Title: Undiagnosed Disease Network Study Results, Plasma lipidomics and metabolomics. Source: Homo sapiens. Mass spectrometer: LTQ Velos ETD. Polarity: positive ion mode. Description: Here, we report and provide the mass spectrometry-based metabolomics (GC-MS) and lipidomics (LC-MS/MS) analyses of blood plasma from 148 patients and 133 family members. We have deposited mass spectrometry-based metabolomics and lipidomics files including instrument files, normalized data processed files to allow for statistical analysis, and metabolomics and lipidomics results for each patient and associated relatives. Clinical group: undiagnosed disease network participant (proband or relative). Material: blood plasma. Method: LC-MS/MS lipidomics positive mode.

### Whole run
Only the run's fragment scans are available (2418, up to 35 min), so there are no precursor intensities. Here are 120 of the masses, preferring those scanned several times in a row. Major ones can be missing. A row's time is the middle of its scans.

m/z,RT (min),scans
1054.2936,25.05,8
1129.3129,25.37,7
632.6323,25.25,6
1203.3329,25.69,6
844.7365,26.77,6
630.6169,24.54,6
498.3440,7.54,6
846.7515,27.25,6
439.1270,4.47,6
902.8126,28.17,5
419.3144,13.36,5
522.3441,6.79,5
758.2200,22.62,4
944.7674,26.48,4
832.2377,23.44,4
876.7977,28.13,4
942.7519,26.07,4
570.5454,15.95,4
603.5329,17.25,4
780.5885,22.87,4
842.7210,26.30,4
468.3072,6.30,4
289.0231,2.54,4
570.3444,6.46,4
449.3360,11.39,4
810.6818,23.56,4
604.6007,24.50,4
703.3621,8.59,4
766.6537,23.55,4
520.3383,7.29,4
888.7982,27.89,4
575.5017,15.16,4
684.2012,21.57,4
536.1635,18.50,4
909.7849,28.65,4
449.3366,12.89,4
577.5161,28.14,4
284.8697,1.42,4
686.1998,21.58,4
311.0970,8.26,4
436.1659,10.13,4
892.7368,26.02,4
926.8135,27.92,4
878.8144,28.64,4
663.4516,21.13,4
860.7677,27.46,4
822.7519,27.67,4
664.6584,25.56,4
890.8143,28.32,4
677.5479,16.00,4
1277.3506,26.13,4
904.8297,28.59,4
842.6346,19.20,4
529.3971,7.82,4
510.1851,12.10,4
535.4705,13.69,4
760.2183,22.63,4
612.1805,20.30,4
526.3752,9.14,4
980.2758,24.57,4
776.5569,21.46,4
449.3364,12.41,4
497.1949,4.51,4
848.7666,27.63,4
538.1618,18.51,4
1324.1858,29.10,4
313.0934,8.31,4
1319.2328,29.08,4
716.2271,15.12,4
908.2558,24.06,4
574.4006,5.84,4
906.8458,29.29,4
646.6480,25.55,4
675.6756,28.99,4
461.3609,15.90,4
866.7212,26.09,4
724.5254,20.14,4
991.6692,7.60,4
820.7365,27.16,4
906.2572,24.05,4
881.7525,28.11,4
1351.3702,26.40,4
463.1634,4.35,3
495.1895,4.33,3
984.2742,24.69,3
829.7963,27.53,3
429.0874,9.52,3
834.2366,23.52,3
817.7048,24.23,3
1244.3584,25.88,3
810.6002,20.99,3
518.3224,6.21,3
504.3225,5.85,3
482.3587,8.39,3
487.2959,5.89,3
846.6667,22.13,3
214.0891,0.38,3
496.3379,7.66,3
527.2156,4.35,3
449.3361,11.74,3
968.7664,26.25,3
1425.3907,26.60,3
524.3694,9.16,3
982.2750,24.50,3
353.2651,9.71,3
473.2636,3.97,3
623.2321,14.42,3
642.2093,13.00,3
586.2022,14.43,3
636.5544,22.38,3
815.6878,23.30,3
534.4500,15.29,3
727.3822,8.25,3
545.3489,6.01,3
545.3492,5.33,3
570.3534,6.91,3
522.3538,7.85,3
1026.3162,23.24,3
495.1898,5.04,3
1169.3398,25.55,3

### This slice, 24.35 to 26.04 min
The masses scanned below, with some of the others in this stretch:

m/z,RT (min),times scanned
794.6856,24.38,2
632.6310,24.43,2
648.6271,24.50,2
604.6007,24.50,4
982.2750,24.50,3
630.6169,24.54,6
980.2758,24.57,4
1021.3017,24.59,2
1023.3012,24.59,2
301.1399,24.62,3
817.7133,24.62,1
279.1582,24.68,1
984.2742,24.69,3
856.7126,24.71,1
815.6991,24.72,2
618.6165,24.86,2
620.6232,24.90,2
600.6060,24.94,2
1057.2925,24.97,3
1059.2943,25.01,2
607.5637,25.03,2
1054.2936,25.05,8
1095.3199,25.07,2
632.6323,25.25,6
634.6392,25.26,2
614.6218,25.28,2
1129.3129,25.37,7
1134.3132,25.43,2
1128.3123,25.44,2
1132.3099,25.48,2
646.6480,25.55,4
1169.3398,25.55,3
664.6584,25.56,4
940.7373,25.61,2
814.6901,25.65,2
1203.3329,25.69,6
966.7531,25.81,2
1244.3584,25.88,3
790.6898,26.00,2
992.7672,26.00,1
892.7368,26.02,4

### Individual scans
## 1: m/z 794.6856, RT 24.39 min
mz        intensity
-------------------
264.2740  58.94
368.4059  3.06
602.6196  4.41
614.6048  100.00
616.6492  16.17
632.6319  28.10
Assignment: Ion C48H92NO7+, likely [M+H-H2O]+ of C48H93NO8; structure open. Estimated probability 0.92. Likely class: Sphingolipids. A better scan would help confirm this.
Peak formulas, by exact mass: 614.6048 C38H80NO4+; 632.6319 C42H82NO2+

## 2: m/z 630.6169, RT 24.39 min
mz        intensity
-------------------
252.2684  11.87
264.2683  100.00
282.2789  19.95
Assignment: A weak lead: Cer 42:2;O2, C42H81NO3, [M+H-H2O]+. Estimated probability 0.67.
Peak formulas, by exact mass: 252.2684 C17H34N+; 264.2683 C18H34N+; 282.2789 C18H36NO+

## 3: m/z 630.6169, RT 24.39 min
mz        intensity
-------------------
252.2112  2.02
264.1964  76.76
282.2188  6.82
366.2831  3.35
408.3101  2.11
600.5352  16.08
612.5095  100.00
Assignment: Composition C42H80NO2+; not identified further. A better scan would help confirm this. Much of the strong signal is not assigned to this ion.

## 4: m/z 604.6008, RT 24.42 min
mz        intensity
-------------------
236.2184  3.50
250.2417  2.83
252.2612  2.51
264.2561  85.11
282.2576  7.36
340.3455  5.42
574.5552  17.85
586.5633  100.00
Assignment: Composition C40H78NO2+; not identified further. A better scan would help confirm this.

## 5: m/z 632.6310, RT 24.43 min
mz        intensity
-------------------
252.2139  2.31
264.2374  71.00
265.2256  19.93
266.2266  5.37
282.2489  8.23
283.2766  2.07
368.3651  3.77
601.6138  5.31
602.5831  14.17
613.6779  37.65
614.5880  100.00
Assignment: Composition C42H82NO2+; not identified further. A better scan would help confirm this. Much of the strong signal is not assigned to this ion.

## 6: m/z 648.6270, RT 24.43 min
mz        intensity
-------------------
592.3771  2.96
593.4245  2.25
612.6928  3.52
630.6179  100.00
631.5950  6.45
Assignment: Ion C42H82NO3+, likely [M+H]+ of C42H81NO3; structure open. Estimated probability 0.93. Likely class: Sphingolipids. A better scan would help confirm this.
Peak formulas, by exact mass: 630.6179 C42H80NO2+ (loss of H2O)

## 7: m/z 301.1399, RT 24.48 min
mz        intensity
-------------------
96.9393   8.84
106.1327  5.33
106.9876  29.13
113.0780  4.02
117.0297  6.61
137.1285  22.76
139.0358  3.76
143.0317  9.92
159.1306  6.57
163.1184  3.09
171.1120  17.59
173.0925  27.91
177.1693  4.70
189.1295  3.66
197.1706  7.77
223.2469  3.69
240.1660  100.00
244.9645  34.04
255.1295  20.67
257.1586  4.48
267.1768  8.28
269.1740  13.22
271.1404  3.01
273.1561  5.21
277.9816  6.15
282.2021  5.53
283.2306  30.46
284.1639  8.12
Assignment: Composition C16H22NaO4+; not identified further. This ion alone may not settle the call.

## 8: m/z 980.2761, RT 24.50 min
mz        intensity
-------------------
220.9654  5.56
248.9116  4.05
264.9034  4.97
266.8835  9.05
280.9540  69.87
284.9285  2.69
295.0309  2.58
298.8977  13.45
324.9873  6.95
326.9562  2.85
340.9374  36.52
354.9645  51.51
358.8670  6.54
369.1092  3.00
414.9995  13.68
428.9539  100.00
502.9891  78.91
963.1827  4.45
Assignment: Ion C45H51NNaO22+, likely [M+Na]+ of C45H51NO22; structure open. A better scan would help confirm this. Estimated probability 0.80.
Peak formulas, by exact mass: 354.9645 C8H5NO15+•; 414.9995 C11H11O17+

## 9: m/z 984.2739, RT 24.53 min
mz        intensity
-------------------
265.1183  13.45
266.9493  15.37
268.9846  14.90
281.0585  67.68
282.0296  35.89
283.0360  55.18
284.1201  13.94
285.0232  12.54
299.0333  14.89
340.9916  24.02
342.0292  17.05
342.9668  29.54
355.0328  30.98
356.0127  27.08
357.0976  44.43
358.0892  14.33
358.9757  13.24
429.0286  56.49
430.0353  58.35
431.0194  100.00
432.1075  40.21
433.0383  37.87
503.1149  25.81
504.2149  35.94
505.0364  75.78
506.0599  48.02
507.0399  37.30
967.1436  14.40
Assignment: Reads as siloxane background ion. A better scan would help confirm this. Estimated probability 0.93.

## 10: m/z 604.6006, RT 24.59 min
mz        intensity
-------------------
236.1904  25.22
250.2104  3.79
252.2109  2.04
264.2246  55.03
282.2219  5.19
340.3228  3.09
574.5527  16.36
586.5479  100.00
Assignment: Composition C40H78NO2+; not identified further. A better scan would help confirm this. Much of the strong signal is not assigned to this ion.

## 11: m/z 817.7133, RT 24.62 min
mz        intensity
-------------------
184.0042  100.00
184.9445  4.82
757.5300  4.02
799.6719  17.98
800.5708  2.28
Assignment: Best ion formula, uncertain: C47H98N2O6P+. A better scan would help confirm this.

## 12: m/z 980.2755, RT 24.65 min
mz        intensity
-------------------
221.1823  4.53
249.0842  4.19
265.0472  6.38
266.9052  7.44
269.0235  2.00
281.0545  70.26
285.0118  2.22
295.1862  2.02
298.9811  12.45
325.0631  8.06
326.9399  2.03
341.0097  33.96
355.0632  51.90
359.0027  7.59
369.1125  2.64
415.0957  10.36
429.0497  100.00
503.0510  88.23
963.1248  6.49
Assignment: Ion C45H51NNaO22+, likely [M+Na]+ of C45H51NO22; structure open. A better scan would help confirm this. Estimated probability 0.91.
Peak formulas, by exact mass: 265.0472 C14H10NaO4+; 341.0097 C11H10NaO11+; 355.0632 C13H16NaO10+; 415.0957 C28H15O4+; 429.0497 C13H17O16+

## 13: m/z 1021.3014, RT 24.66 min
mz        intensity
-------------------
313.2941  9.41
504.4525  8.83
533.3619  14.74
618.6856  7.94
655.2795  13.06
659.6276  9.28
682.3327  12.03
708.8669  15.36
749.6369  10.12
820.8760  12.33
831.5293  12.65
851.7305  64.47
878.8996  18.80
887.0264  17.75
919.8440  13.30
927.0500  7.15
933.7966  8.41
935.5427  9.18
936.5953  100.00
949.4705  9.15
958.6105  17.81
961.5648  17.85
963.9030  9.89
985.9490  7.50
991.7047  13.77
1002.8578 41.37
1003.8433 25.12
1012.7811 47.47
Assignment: Best ion formula, uncertain: C47H54N2NaO22+. This ion alone may not settle the call.

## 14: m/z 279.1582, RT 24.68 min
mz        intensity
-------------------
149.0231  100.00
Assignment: Ion C16H23O4+, likely [M+H]+ of C16H22O4; structure open. Estimated probability 0.77. Likely class: Benzene and substituted derivatives.
Possible structures for C16H22O4 [M+H]+ (probability): Dibutyl phthalate, CCCCOC(=O)c1ccccc1C(=O)OCCCC 27%; Diisobutyl phthalate, CC(C)COC(=O)c1ccccc1C(=O)OCC(C)C 6%; Octyl hydrogen phthalate, CCCCCCCCOC(=O)c1ccccc1C(=O)O 5%; something else 62%
Peak formulas, by exact mass: 149.0231 C8H5O3+

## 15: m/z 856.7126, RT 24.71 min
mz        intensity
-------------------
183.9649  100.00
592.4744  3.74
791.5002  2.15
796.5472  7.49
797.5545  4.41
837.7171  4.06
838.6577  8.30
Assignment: Best ion formula, uncertain: C50H99NO7P+. A better scan would help confirm this.

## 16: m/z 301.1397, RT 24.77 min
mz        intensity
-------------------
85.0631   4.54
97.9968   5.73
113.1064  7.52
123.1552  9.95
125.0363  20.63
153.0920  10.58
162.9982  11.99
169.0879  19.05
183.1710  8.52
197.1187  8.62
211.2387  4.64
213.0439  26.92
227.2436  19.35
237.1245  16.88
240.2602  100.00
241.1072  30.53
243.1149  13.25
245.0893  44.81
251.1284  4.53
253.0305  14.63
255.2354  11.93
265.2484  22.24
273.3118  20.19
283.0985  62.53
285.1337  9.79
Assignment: Best ion formula, uncertain: C16H22NaO4+. A better scan would help confirm this.

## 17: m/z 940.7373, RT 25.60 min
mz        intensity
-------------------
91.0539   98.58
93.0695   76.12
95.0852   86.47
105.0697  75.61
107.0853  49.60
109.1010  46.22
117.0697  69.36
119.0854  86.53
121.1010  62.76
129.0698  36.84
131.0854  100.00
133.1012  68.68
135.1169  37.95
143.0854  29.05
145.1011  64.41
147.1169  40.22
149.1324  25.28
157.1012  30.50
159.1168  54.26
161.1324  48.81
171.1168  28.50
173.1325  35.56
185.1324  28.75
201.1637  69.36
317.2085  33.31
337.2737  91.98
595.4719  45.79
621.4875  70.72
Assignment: triacylglycerol; TG 58:12; C61H94O6; [M+NH4]+. Only the total of carbons and double bonds is known.
Peak formulas, by exact mass: 91.0539 C7H7+; 93.0695 C7H9+; 95.0852 C7H11+; 105.0697 C8H9+; 107.0853 C8H11+; 109.1010 C8H13+; 117.0697 C9H9+; 119.0854 C9H11+; 121.1010 C9H13+; 129.0698 C10H9+; 131.0854 C10H11+; 133.1012 C10H13+; 135.1169 C10H15+; 143.0854 C11H11+; 145.1011 C11H13+; 147.1169 C11H15+; 149.1324 C11H17+; 157.1012 C12H13+; 159.1168 C12H15+; 161.1324 C12H17+; 171.1168 C13H15+; 173.1325 C13H17+; 185.1324 C14H17+; 201.1637 C15H21+; 337.2737 C21H37O3+; 595.4719 C39H63O4+; 621.4875 C41H65O4+

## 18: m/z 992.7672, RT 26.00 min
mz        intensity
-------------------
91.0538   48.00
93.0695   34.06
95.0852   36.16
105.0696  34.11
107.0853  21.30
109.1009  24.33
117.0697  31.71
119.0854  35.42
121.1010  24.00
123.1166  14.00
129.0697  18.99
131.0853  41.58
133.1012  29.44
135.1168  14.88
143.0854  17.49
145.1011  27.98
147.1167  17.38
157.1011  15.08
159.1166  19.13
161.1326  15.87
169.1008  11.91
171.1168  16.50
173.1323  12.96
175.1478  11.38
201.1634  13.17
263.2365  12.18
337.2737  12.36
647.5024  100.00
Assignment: Level 3: TG 62:14 | C65H98O6 | [M+NH4]+.
Peak formulas, by exact mass: 91.0538 C7H7+; 93.0695 C7H9+; 95.0852 C7H11+; 105.0696 C8H9+; 107.0853 C8H11+; 109.1009 C8H13+; 117.0697 C9H9+; 119.0854 C9H11+; 121.1010 C9H13+; 123.1166 C9H15+; 129.0697 C10H9+; 131.0853 C10H11+; 133.1012 C10H13+; 135.1168 C10H15+; 143.0854 C11H11+; 145.1011 C11H13+; 147.1167 C11H15+; 157.1011 C12H13+; 159.1166 C12H15+; 161.1326 C12H17+; 169.1008 C13H13+; 171.1168 C13H15+; 173.1323 C13H17+; 175.1478 C13H19+; 201.1634 C15H21+; 263.2365 C18H31O+; 337.2737 C21H37O3+; 647.5024 C43H67O4+

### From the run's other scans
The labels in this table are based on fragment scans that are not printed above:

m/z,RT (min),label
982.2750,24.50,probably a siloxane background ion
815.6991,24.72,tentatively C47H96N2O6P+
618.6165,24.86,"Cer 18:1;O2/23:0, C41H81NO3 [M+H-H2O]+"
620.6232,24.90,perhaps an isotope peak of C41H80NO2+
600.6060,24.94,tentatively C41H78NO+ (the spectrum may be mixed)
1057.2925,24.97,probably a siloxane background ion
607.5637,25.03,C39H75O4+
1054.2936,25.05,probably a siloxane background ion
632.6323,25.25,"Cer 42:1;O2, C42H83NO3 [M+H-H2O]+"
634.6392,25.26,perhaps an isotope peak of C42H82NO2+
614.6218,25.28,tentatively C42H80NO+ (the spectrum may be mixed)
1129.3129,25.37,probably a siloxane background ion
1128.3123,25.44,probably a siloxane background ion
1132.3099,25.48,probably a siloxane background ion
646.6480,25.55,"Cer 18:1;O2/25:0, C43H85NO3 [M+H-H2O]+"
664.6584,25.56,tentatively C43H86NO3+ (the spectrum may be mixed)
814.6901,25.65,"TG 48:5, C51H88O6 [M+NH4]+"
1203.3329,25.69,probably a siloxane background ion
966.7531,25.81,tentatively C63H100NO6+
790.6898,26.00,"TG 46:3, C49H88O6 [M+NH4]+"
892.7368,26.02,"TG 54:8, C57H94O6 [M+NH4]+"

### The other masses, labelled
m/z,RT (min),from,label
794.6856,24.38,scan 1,probably C48H93NO8 [M+H-H2O]+
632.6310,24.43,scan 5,probably C42H82NO2+ (the spectrum may be mixed)
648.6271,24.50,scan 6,probably C42H81NO3 [M+H]+
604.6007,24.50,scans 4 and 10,probably C40H78NO2+
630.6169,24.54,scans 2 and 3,"tentatively Cer 42:2;O2, C42H81NO3 [M+H-H2O]+"
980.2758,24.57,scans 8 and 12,probably C45H51NO22 [M+Na]+
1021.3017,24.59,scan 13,tentatively C47H54N2NaO22+
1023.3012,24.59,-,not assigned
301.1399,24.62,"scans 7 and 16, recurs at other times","probably C16H22NaO4+ (perhaps background, or a peak's tail)"
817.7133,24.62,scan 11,tentatively C47H98N2O6P+
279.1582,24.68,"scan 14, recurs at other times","probably C16H22O4 [M+H]+ (perhaps background, or a peak's tail)"
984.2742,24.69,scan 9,probably a siloxane background ion
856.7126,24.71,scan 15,tentatively C50H99NO7P+
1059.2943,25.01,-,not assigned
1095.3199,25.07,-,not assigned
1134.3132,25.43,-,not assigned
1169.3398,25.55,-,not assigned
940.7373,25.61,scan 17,"TG 58:12, C61H94O6 [M+NH4]+"
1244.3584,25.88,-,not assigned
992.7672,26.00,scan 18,"TG 62:14, C65H98O6 [M+NH4]+"